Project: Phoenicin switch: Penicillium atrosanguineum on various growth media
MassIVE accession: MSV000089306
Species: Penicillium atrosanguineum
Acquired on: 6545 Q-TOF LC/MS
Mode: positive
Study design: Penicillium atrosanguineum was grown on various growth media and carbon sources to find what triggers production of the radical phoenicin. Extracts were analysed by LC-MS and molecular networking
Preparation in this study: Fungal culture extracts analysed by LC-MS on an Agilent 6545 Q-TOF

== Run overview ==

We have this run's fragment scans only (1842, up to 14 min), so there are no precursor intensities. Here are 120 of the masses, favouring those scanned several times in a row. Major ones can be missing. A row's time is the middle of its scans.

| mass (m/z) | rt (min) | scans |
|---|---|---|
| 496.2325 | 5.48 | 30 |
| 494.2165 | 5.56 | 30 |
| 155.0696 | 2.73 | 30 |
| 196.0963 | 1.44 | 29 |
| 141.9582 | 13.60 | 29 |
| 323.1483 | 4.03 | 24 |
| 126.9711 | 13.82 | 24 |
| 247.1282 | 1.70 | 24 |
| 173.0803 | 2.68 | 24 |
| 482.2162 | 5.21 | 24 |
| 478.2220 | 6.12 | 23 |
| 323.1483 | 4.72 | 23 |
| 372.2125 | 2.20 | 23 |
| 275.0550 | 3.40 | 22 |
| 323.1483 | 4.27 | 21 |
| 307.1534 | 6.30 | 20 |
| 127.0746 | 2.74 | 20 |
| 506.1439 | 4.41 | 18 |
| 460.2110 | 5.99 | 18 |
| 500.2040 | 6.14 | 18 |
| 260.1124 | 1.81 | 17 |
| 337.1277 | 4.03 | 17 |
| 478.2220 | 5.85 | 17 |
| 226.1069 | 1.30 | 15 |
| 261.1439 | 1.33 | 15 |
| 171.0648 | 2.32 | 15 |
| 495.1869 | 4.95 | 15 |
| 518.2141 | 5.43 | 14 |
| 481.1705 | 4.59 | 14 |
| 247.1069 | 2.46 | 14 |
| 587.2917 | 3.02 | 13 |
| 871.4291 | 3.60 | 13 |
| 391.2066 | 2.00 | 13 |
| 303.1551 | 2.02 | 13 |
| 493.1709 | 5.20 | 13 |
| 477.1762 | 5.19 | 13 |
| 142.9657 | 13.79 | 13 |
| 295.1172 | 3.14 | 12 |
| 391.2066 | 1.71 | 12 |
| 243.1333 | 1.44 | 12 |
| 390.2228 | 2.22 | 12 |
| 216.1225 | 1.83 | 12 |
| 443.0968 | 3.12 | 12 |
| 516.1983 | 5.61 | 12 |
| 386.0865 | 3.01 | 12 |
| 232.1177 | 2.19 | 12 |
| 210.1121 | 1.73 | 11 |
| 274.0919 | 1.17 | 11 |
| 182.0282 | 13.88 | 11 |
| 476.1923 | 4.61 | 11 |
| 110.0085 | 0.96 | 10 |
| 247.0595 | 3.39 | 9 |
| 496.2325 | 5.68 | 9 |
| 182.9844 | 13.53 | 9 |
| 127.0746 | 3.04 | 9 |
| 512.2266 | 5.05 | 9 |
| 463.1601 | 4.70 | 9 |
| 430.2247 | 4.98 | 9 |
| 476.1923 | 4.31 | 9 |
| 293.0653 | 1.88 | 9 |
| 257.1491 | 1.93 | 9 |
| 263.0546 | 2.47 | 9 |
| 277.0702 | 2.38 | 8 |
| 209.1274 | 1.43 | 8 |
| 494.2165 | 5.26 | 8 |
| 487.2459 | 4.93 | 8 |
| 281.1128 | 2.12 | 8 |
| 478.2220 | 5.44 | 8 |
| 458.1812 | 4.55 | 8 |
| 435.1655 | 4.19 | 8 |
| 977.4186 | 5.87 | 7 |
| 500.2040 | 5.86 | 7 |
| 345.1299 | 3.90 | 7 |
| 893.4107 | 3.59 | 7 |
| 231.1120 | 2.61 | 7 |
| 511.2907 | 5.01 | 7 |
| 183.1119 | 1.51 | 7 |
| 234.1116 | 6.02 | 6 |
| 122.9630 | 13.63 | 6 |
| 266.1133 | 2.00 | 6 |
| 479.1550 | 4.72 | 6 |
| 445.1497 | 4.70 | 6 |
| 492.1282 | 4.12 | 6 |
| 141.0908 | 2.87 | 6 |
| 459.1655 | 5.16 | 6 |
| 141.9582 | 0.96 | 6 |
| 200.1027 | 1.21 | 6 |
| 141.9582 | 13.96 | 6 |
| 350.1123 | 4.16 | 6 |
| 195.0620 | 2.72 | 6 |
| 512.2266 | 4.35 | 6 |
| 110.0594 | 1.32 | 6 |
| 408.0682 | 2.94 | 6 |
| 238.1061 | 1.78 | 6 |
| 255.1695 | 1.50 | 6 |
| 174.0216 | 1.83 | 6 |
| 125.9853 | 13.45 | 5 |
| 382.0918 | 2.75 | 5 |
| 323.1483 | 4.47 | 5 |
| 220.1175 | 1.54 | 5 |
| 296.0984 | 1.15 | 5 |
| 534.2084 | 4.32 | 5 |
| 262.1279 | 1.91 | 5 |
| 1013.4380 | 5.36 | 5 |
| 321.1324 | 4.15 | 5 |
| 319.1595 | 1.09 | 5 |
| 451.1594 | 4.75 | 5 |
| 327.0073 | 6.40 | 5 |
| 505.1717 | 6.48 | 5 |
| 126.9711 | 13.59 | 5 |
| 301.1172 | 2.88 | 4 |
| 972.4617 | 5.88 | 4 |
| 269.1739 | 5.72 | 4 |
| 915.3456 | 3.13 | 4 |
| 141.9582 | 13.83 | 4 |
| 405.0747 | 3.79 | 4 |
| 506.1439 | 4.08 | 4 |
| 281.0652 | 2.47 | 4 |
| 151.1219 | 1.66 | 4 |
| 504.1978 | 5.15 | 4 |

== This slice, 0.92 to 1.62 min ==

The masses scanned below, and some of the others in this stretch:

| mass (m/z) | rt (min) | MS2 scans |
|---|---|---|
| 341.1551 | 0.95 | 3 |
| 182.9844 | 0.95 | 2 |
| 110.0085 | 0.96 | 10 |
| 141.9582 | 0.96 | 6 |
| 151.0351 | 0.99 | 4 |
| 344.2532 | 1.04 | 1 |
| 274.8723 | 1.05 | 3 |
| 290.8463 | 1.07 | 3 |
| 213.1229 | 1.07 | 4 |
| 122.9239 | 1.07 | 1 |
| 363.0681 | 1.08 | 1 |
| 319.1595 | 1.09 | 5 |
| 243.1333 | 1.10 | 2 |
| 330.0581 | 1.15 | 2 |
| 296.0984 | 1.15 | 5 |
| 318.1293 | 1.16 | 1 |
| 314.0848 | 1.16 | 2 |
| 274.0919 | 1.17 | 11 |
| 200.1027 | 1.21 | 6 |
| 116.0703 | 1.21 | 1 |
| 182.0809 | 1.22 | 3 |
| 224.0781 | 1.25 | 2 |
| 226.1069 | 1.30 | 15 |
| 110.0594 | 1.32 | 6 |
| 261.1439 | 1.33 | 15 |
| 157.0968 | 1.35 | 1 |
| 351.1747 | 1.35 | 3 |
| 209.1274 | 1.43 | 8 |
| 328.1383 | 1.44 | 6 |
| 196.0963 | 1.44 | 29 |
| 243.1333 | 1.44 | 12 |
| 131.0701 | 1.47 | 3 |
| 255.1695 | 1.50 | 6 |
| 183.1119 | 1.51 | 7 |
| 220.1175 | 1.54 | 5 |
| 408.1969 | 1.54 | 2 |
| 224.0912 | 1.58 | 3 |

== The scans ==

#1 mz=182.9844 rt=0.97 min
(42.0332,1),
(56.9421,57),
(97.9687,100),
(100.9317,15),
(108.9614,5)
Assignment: Reads as iron adduct ion (FeC5H7N2O2+). (p = 0.81)

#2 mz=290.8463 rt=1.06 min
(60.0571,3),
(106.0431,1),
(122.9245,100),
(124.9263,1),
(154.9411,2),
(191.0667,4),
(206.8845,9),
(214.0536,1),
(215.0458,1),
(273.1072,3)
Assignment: Reads as inorganic or metal-containing ion. (p = 0.80)

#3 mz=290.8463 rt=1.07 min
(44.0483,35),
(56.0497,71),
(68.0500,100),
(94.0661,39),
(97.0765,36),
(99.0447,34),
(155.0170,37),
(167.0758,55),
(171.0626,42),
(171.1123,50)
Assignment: Reads as inorganic or metal-containing ion. A better scan would help confirm this. (p = 0.78)

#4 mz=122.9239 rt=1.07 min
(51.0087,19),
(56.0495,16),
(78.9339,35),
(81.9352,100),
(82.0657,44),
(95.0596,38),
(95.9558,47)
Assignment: Losses from the precursor: CO2 to 78.9339. No confident formula. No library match.

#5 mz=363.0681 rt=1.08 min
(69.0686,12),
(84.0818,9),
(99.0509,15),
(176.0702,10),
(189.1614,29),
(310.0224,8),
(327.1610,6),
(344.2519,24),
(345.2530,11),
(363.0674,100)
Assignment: Small ions: 84.0818 C5H10N+. No confident formula. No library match.

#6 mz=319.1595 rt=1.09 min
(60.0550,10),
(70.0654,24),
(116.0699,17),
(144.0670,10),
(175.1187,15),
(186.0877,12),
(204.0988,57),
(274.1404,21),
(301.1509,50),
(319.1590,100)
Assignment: Losses from the precursor: H2O to 301.1509, CH3NO to 274.1404. Formula candidates: C12H23N4O6+ 0.88. If right, neutral C12H22N4O6, [M+H]+. If C12H23N4O6+: fragments: 301.1509 C12H21N4O5+, 274.1404 C11H20N3O5+, 204.0988 C7H14N3O4+, 186.0877 C7H12N3O3+, 175.1187 C6H15N4O2+, 116.0699 C5H10NO2+, 70.0654 C4H8N+. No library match.

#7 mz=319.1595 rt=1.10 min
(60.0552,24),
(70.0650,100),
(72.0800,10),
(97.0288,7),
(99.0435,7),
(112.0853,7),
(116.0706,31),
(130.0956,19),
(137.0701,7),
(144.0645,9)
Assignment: Likely formula C12H22N4O6 ([M+H]+, ion C12H23N4O6+). A better scan would help confirm this. (p = 0.82).
Possible structures for C12H22N4O6 [M+H]+ (probability):
- Imidazolone A, NC(CCCN=C1NC(=O)C(CC(O)C(O)CO)N1)C(=O)O, p=29%
- NC1=NC(CC(O)C(O)CO)C(=O)N1CCCC(N)C(=O)O, p=9%
- N=C1NC(=O)C(CC(O)C(O)CO)N1CCCC(N)C(=O)O, p=6%
- CC1(O)NC(=NCCCC(N)C(=O)O)NC(C)(C(=O)O)C1O, p=3%
- none of these, p=53%
Peaks:
- 137.0701 C7H9N2O+
- 116.0706 C5H10NO2+
- 99.0435 C5H7O2+
- 97.0288 C5H5O2+
- 72.0800 C4H10N+
- 70.0650 C4H8N+

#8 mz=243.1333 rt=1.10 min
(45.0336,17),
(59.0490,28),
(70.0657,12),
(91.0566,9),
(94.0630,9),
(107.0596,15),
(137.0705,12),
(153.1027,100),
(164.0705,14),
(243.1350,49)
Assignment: Likely formula C11H18N2O4 ([M+H]+, ion C11H19N2O4+). (p = 0.80).
Peaks:
- 243.1350 precursor
- 164.0705 C9H10NO2+
- 153.1027 C8H13N2O+ loss of C3H6O3
- 137.0705 C7H9N2O+
- 107.0596 C6H7N2+
- 70.0657 C4H8N+
- 59.0490 C3H7O+
- 45.0336 C2H5O+

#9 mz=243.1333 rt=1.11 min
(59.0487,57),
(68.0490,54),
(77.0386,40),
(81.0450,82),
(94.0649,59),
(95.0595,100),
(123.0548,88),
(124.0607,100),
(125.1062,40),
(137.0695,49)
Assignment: Best ion formula, uncertain: C11H19N2O4+. (p = 0.79).
Possible structures for C11H18N2O4 [M+H]+ (probability):
- CCCn1cc(C(O)C(O)C(=O)OC)c(C)n1, p=6%
- COCCOCCOc1cc(O)c(N)cc1N (in silico), p=4%
- COCCOCCOc1c(N)cc(N)cc1O (in silico), p=3%
- none of these, p=87%
Peaks:
- 124.0607 C3H10NO4+
- 123.0548 C6H7N2O+
- 95.0595 C5H7N2+
- 94.0649 C6H8N+
- 81.0450 C4H5N2+
- 77.0386 C6H5+
- 68.0490 C4H6N+
- 59.0487 C3H7O+

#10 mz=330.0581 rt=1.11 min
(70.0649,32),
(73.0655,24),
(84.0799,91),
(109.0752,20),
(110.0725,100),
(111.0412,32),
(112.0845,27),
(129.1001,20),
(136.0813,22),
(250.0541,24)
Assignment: Small ions: 84.0799 C5H10N+, 73.0655 C4H9O+, 70.0649 C4H8N+. No confident formula. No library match.

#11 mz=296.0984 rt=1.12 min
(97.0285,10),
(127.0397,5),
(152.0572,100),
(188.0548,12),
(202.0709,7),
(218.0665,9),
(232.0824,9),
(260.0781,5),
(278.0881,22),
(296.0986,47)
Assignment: Likely formula C11H13N5O5 ([M+H]+, ion C11H14N5O5+). (p = 0.85).
Peaks:
- 296.0986 precursor
- 278.0881 C11H12N5O4+ loss of H2O
- 260.0781 C11H10N5O3+ loss of 2 H2O
- 232.0824 C10H10N5O2+ loss of CH2O2 + H2O
- 218.0665 C9H8N5O2+ loss of C2H6O3
- 202.0709 C8H12NO5+ loss of C3H2N4
- 188.0548 C7H10NO5+
- 152.0572 C5H6N5O+
- 127.0397 C6H7O3+
- 97.0285 C5H5O2+

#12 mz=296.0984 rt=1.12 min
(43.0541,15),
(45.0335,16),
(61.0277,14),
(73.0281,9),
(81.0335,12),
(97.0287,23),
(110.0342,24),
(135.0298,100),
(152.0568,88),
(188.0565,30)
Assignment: Likely formula C11H13N5O5 ([M+H]+, ion C11H14N5O5+). (p = 0.89).
Peaks:
- 152.0568 C5H6N5O+
- 110.0342 C4H4N3O+
- 97.0287 C5H5O2+
- 81.0335 C5H5O+
- 73.0281 C3H5O2+
- 61.0277 C2H5O2+
- 45.0335 C2H5O+
- 43.0541 C3H7+

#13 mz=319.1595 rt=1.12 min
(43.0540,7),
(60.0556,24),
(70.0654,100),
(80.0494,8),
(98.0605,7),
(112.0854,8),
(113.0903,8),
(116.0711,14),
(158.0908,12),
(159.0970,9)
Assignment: Small ions: 116.0711 C5H10NO2+, 80.0494 C5H6N+, 70.0654 C4H8N+, 43.0540 C3H7+. No confident formula. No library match.

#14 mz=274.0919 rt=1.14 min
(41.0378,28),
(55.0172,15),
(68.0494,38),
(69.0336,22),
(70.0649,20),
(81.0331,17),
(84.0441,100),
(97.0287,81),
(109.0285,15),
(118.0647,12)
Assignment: The ion is C11H16NO7+. A better scan would help confirm this. (p = 0.97).
Possible structures for C11H17NO8 [M+H-H2O]+ (probability):
- N-Fructosyl pyroglutamate, O=C(O)C1CCC(=O)N1CC1(O)OC(CO)C(O)C1O, p=11%
- O=C(O)C1CCC(=O)N1CC1(O)OCC(O)C(O)C1O, p=6%
- O=C(CN1C(=O)CCC1C(=O)O)C(O)C(O)C(O)CO, p=4%
- none of these, p=79%
Peaks:
- 118.0647 C8H8N+
- 109.0285 C6H5O2+
- 97.0287 C5H5O2+
- 84.0441 C4H6NO+
- 81.0331 C5H5O+
- 70.0649 C4H8N+
- 69.0336 C4H5O+
- 68.0494 C4H6N+
- 55.0172 C3H3O+
- 41.0378 C3H5+

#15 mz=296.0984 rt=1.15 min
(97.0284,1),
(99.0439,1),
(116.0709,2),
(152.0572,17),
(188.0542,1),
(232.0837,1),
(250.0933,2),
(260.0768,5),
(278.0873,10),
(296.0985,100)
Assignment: Likely formula C11H13N5O5 ([M+H]+, ion C11H14N5O5+). (p = 0.83).
Peaks:
- 296.0985 precursor
- 278.0873 C11H12N5O4+ loss of H2O
- 260.0768 C11H10N5O3+ loss of 2 H2O
- 250.0933 C10H12N5O3+ loss of CH2O2
- 232.0837 C10H10N5O2+ loss of CH2O2 + H2O
- 152.0572 C5H6N5O+
- 116.0709 C5H10NO2+
- 99.0439 C5H7O2+
- 97.0284 C5H5O2+

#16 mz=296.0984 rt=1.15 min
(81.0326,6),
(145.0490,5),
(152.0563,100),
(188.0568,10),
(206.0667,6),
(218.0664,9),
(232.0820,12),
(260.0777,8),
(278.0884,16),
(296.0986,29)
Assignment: Likely formula C11H13N5O5 ([M+H]+, ion C11H14N5O5+). (p = 0.84).
Peaks:
- 296.0986 precursor
- 278.0884 C11H12N5O4+ loss of H2O
- 260.0777 C11H10N5O3+ loss of 2 H2O
- 232.0820 C10H10N5O2+ loss of CH2O2 + H2O
- 218.0664 C9H8N5O2+ loss of C2H6O3
- 206.0667 C8H8N5O2+ loss of C3H6O3
- 145.0490 C6H9O4+

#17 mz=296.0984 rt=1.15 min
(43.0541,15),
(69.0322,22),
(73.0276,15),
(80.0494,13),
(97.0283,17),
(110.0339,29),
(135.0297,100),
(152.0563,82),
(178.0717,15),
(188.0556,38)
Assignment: Likely formula C11H13N5O5 ([M+H]+, ion C11H14N5O5+). (p = 0.89).
Peaks:
- 97.0283 C5H5O2+
- 80.0494 C5H6N+
- 73.0276 C3H5O2+
- 43.0541 C3H7+

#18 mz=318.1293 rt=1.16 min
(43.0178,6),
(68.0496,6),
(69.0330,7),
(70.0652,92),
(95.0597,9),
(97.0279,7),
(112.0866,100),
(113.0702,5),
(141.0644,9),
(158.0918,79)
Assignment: Formula candidates: C12H20N3O7+ 0.54. If right, neutral C12H19N3O7, [M+H]+. If C12H20N3O7+: assigned product ions: 158.0918 C6H12N3O2+, 113.0702 C5H9N2O+, 112.0866 C5H10N3+, 97.0279 C5H5O2+, 95.0597 C5H7N2+, 70.0652 C4H8N+, 69.0330 C4H5O+, 68.0496 C4H6N+, 43.0178 C2H3O+. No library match.

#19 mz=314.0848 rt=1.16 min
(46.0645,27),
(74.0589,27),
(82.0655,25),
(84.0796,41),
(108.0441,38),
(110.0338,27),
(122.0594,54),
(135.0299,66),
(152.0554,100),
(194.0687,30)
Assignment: Small ions: 82.0655 C5H8N+, 46.0645 C2H8N+. No confident formula. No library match.

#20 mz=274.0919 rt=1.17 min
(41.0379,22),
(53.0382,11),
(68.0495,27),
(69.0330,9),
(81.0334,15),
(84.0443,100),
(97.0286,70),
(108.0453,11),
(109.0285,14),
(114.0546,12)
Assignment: The ion is C11H16NO7+. A better scan would help confirm this. (p = 0.97).
Possible structures for C11H17NO8 [M+H-H2O]+ (probability):
- O=C(O)C1CCC(=O)N1CC1(O)OCC(O)C(O)C1O, p=7%
- N-Fructosyl pyroglutamate, O=C(O)C1CCC(=O)N1CC1(O)OC(CO)C(O)C1O, p=7%
- none of these, p=86%
Peaks:
- 114.0546 C5H8NO2+
- 109.0285 C6H5O2+
- 108.0453 C6H6NO+
- 97.0286 C5H5O2+
- 84.0443 C4H6NO+
- 81.0334 C5H5O+
- 69.0330 C4H5O+
- 68.0495 C4H6N+
- 53.0382 C4H5+
- 41.0379 C3H5+

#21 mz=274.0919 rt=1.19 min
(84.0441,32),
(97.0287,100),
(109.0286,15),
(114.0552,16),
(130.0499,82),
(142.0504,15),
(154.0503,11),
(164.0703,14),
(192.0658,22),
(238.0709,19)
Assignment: Likely formula C11H15NO7 ([M+H]+, ion C11H16NO7+). (p = 0.73). Class: Carboxylic acids and derivatives.
Possible structures for C11H17NO8 [M+H-H2O]+ (probability):
- O=C(O)C1CCC(=O)N1CC1(O)OCC(O)C(O)C1O, p=8%
- N-Fructosyl pyroglutamate, O=C(O)C1CCC(=O)N1CC1(O)OC(CO)C(O)C1O, p=7%
- none of these, p=85%
Peaks:
- 238.0709 C11H12NO5+ loss of 2 H2O
- 192.0658 C10H10NO3+
- 164.0703 C9H10NO2+
- 154.0503 C7H8NO3+
- 142.0504 C6H8NO3+
- 130.0499 C5H8NO3+
- 114.0552 C5H8NO2+
- 109.0286 C6H5O2+
- 97.0287 C5H5O2+
- 84.0441 C4H6NO+

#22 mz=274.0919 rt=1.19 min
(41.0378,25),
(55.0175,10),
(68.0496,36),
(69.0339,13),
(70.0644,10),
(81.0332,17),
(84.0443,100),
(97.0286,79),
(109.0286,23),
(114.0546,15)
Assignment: The ion is C11H16NO7+. A better scan would help confirm this. (p = 0.97).
Possible structures for C11H17NO8 [M+H-H2O]+ (probability):
- O=C(O)C1CCC(=O)N1CC1(O)OCC(O)C(O)C1O, p=7%
- N-Fructosyl pyroglutamate, O=C(O)C1CCC(=O)N1CC1(O)OC(CO)C(O)C1O, p=7%
- none of these, p=86%
Peaks:
- 114.0546 C5H8NO2+
- 109.0286 C6H5O2+
- 97.0286 C5H5O2+
- 84.0443 C4H6NO+
- 81.0332 C5H5O+
- 70.0644 C4H8N+
- 69.0339 C4H5O+
- 68.0496 C4H6N+
- 55.0175 C3H3O+
- 41.0378 C3H5+

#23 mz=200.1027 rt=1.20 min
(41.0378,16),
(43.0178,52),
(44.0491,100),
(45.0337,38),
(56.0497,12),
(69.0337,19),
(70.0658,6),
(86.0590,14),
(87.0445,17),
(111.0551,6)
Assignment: Best ion formula, uncertain: C8H14N3O3+. A better scan would help confirm this. (p = 0.82).
Peaks:
- 111.0551 C5H7N2O+ loss of C3H7NO2
- 87.0445 C4H7O2+
- 86.0590 C4H8NO+
- 70.0658 C4H8N+
- 69.0337 C4H5O+
- 56.0497 C3H6N+
- 45.0337 C2H5O+
- 44.0491 C2H6N+
- 43.0178 C2H3O+
- 41.0378 C3H5+

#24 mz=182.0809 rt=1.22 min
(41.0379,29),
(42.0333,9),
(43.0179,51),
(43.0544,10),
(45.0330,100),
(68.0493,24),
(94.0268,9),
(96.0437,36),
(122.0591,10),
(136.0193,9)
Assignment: Best ion formula, uncertain: C9H12NO3+. (p = 0.60).
Possible structures for C9H12NO3 [M]+ (probability):
- O=C(O)CCC[n+]1cccc(O)c1 (in silico), p=18%
- none of these, p=82%
Peaks:
- 96.0437 C5H6NO+ loss of C4H6O2
- 68.0493 C4H6N+
- 45.0330 C2H5O+
- 43.0544 C3H7+
- 43.0179 C2H3O+
- 42.0333 C2H4N+
- 41.0379 C3H5+

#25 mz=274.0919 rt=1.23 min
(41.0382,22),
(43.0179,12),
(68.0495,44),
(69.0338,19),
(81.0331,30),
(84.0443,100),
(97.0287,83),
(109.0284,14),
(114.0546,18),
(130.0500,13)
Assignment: The ion is C11H16NO7+. A better scan would help confirm this. (p = 0.97).
Possible structures for C11H17NO8 [M+H-H2O]+ (probability):
- N-Fructosyl pyroglutamate, O=C(O)C1CCC(=O)N1CC1(O)OC(CO)C(O)C1O, p=11%
- O=C(O)C1CCC(=O)N1CC1(O)OCC(O)C(O)C1O, p=6%
- O=C(CN1C(=O)CCC1C(=O)O)C(O)C(O)C(O)CO, p=4%
- none of these, p=79%
Peaks:
- 130.0500 C5H8NO3+
- 114.0546 C5H8NO2+
- 109.0284 C6H5O2+
- 97.0287 C5H5O2+
- 84.0443 C4H6NO+
- 81.0331 C5H5O+
- 69.0338 C4H5O+
- 68.0495 C4H6N+
- 43.0179 C2H3O+
- 41.0382 C3H5+

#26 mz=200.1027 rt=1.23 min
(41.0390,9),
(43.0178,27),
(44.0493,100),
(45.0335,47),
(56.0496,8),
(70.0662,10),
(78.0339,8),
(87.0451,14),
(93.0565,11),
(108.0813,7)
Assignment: Best ion formula, uncertain: C8H14N3O3+. A better scan would help confirm this. (p = 0.82).
Peaks:
- 108.0813 C7H10N+ loss of CH4N2O3
- 93.0565 C6H7N+•
- 87.0451 C4H7O2+
- 78.0339 C5H4N+
- 70.0662 C4H8N+
- 56.0496 C3H6N+
- 45.0335 C2H5O+
- 44.0493 C2H6N+
- 43.0178 C2H3O+
- 41.0390 C3H5+

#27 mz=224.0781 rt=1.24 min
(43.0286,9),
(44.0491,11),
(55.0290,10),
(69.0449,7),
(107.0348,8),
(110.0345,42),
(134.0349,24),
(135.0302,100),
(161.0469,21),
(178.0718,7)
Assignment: Formula candidates: C8H10N5O3+ 0.65. If right, neutral C8H9N5O3, [M+H]+. If C8H10N5O3+: fragment formulas: 178.0718 C7H8N5O+, 161.0469 C7H5N4O+, 135.0302 C5H3N4O+, 134.0349 C6H4N3O+, 110.0345 C4H4N3O+, 107.0348 C4H3N4+, 69.0449 C3H5N2+, 55.0290 C2H3N2+, 44.0491 C2H6N+. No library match.

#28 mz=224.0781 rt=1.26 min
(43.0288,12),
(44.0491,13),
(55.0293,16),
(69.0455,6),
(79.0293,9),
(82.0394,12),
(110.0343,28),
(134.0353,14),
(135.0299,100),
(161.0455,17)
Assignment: Formula candidates: C8H10N5O3+ 0.71. If right, neutral C8H9N5O3, [M+H]+. If C8H10N5O3+: peaks explained: 161.0455 C7H5N4O+, 135.0299 C5H3N4O+, 134.0353 C6H4N3O+, 110.0343 C4H4N3O+, 82.0394 C3H4N3+, 79.0293 C4H3N2+, 69.0455 C3H5N2+, 55.0293 C2H3N2+, 44.0491 C2H6N+. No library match.

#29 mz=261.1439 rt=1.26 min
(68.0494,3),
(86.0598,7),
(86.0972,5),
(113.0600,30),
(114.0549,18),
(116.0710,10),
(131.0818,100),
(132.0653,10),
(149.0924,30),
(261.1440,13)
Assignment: [M+H]+ of C11H20N2O5, probably CC(=CC(=O)N(O)CCCC(N)C(=O)O)CCO. (p = 0.77). Class: Carboxylic acids and derivatives.
Possible structures for C11H20N2O5 [M+H]+ (probability):
- CC(=CC(=O)N(O)CCCC(N)C(=O)O)CCO, p=77%
- none of these, p=23%
Peaks:
- 261.1440 precursor
- 149.0924 C5H13N2O3+ (piece *N(O)CCCC(N)C(=O)O)
- 132.0653 C5H10NO3+
- 131.0818 C5H11N2O2+
- 116.0710 C5H10NO2+ (piece *CCCC(N)C(=O)O)
- 114.0549 C5H8NO2+
- 113.0600 C6H9O2+ (piece *C(=O)C=C(C)CCO)
- 86.0972 C5H12N+
- 86.0598 C4H8NO+

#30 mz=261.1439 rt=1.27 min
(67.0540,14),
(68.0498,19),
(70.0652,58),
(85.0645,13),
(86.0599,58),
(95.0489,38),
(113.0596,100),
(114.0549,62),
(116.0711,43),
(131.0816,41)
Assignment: [M+H]+ of C11H20N2O5, probably CC(=CC(=O)N(O)CCCC(N)C(=O)O)CCO. (p = 0.77). Class: Carboxylic acids and derivatives.
Possible structures for C11H20N2O5 [M+H]+ (probability):
- CC(=CC(=O)N(O)CCCC(N)C(=O)O)CCO, p=77%
- none of these, p=23%
Peaks:
- 131.0816 C5H11N2O2+
- 116.0711 C5H10NO2+ (piece *CCCC(N)C(=O)O)
- 114.0549 C5H8NO2+
- 113.0596 C6H9O2+ (piece *C(=O)C=C(C)CCO)
- 95.0489 C6H7O+
- 86.0599 C4H8NO+
- 85.0645 C5H9O+ (piece *C=C(C)CCO)
- 70.0652 C4H8N+
- 68.0498 C4H6N+
- 67.0540 C5H7+

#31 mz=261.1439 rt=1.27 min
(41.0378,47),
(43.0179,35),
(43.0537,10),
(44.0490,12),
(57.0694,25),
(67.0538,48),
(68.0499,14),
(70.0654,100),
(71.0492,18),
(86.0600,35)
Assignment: [M+H]+ of C11H20N2O5; best candidate, uncertain: CC(=CC(=O)N(O)CCCC(N)C(=O)O)CCO. (p = 0.67). Class: Carboxylic acids and derivatives.
Possible structures for C11H20N2O5 [M+H]+ (probability):
- CC(=CC(=O)N(O)CCCC(N)C(=O)O)CCO, p=67%
- none of these, p=33%
Peaks:
- 86.0600 C4H8NO+
- 71.0492 C4H7O+
- 70.0654 C4H8N+
- 68.0499 C4H6N+
- 67.0538 C5H7+
- 57.0694 C4H9+
- 44.0490 C2H6N+
- 43.0537 C3H7+
- 43.0179 C2H3O+
- 41.0378 C3H5+

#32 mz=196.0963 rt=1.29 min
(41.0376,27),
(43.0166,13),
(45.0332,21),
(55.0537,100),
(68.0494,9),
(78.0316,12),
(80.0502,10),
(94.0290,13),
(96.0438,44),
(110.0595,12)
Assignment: Likely formula C10H13NO3 ([M+H]+, ion C10H14NO3+). (p = 0.84).
Possible structures for C10H13NO3 [M+H]+ (probability):
- 3-methyl-2-(4-oxo-1-pyridinyl)butanoic acid, CC(C)C(C(=O)O)n1ccc(=O)cc1, p=7%
- 5-(4-oxo-1-pyridinyl)pentanoic acid, O=C(O)CCCCn1ccc(=O)cc1, p=6%
- none of these, p=87%
Peaks:
- 110.0595 C6H8NO+ loss of C4H6O2
- 96.0438 C5H6NO+
- 94.0290 C5H4NO+
- 80.0502 C5H6N+
- 68.0494 C4H6N+
- 55.0537 C4H7+
- 45.0332 C2H5O+
- 41.0376 C3H5+

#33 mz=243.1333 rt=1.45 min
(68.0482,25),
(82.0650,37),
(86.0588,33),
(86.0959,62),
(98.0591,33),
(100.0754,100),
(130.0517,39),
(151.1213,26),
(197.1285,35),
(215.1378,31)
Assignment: Likely formula C11H18N2O4 ([M+H]+, ion C11H19N2O4+). (p = 0.95).
Peaks:
- 215.1378 C10H19N2O3+ loss of CO
- 197.1285 C10H17N2O2+ loss of CH2O2
- 130.0517 C8H6N2+•
- 100.0754 C5H10NO+
- 98.0591 C5H8NO+
- 86.0959 C5H12N+
- 82.0650 C5H8N+

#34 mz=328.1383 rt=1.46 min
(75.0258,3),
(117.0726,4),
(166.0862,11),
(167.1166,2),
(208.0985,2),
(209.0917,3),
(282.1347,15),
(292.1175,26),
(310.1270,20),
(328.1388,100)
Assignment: Likely formula C15H21NO7 ([M+H]+, ion C15H22NO7+). (p = 0.92).
Peaks:
- 328.1388 precursor
- 310.1270 C15H20NO6+ loss of H2O
- 292.1175 C15H18NO5+ loss of 2 H2O
- 282.1347 C14H20NO5+ loss of CH2O2
- 208.0985 C11H14NO3+
- 166.0862 C9H12NO2+

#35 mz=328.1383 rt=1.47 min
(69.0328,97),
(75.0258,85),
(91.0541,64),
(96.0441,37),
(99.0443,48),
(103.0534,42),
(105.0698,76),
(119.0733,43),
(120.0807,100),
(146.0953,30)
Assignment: Likely formula C15H21NO7 ([M+H]+, ion C15H22NO7+). (p = 0.73).
Possible structures for C15H21NO7 [M+H]+ (probability):
- NC(Cc1ccccc1)C(=O)OCC1OC(O)C(O)C(O)C1O, p=14%
- NC(Cc1ccccc1)C(=O)OC1C(O)C(O)OC(CO)C1O, p=5%
- NC(Cc1ccccc1)C(=O)OC1C(O)OC(CO)C(O)C1O, p=4%
- none of these, p=77%
Peaks:
- 120.0807 C8H10N+
- 119.0733 C8H9N+•
- 105.0698 C8H9+
- 103.0534 C8H7+
- 99.0443 C5H7O2+
- 96.0441 C5H6NO+
- 91.0541 C7H7+
- 69.0328 C4H5O+

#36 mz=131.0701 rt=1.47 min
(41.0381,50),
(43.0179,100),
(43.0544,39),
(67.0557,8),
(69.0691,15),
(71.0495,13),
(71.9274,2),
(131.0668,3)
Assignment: Putatively Mevalolactone (C6H10O3, [M+H]+): CC1(O)CCOC(=O)C1. Belongs to Organoheterocyclic compounds > Lactones.
Peaks:
- 71.0495 C4H7O+ loss of C2H4O2
- 69.0691 C5H9+ loss of CH2O3
- 43.0544 C3H7+ loss of C3H4O3
- 43.0179 C2H3O+ loss of C4H8O2
- 41.0381 C3H5+ loss of C3H6O3

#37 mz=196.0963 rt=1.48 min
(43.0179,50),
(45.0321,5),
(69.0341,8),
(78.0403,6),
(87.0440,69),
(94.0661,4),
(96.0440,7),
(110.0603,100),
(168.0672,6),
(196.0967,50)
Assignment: The ion is C10H14NO3+. (p = 1.00).
Peaks:
- 196.0967 precursor
- 110.0603 C6H8NO+ loss of C4H6O2
- 96.0440 C5H6NO+
- 94.0661 C6H8N+
- 87.0440 C4H7O2+
- 69.0341 C4H5O+
- 43.0179 C2H3O+

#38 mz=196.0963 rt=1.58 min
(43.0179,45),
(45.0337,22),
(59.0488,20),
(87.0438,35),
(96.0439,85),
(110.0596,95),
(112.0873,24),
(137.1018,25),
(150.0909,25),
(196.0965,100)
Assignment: Likely formula C10H13NO3 ([M+H]+, ion C10H14NO3+). (p = 0.84).
Peaks:
- 196.0965 precursor
- 150.0909 C9H12NO+ loss of CH2O2
- 110.0596 C6H8NO+ loss of C4H6O2
- 96.0439 C5H6NO+
- 87.0438 C4H7O2+
- 59.0488 C3H7O+
- 45.0337 C2H5O+
- 43.0179 C2H3O+

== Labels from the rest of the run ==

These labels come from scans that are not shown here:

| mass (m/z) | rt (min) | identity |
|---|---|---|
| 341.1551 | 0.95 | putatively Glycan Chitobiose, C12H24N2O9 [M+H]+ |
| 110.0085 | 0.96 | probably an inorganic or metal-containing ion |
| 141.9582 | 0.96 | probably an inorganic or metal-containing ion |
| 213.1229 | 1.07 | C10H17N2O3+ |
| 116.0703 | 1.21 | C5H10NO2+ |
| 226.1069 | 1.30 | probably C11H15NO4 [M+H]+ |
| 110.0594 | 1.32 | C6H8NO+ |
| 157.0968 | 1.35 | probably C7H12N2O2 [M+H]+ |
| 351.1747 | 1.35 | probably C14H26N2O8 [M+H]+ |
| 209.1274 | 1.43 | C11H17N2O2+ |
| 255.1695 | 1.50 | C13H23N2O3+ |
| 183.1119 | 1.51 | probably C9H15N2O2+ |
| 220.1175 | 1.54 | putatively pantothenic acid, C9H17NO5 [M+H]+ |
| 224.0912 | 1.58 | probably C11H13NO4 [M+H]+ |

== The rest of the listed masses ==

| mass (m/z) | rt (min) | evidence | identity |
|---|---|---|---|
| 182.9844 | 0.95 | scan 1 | probably an iron adduct ion |
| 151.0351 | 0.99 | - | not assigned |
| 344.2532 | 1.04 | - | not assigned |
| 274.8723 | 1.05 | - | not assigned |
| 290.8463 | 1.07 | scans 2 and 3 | probably an inorganic or metal-containing ion |
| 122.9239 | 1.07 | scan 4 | not assigned |
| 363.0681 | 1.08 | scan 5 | not assigned |
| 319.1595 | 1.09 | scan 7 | probably C12H22N4O6 [M+H]+ |
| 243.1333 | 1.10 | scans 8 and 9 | probably C11H18N2O4 [M+H]+ |
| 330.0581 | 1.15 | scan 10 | not assigned |
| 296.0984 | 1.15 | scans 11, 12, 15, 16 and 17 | probably C11H13N5O5 [M+H]+ |
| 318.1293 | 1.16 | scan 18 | not assigned |
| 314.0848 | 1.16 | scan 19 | not assigned |
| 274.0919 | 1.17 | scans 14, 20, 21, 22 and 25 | probably C11H15NO7 [M+H]+ |
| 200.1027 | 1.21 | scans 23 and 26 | tentatively C8H14N3O3+ |
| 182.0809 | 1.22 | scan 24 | tentatively C9H12NO3+ |
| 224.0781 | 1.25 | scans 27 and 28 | not assigned |
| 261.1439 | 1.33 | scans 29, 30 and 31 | likely CC(=CC(=O)N(O)CCCC(N)C(=O)O)CCO, C11H20N2O5 [M+H]+ |
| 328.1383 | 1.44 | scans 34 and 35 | probably C15H21NO7 [M+H]+ |
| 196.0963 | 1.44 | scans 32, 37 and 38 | probably C10H13NO3 [M+H]+ |
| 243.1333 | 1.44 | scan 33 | probably C11H18N2O4 [M+H]+ |
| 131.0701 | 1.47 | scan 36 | putatively Mevalolactone, C6H10O3 [M+H]+ |
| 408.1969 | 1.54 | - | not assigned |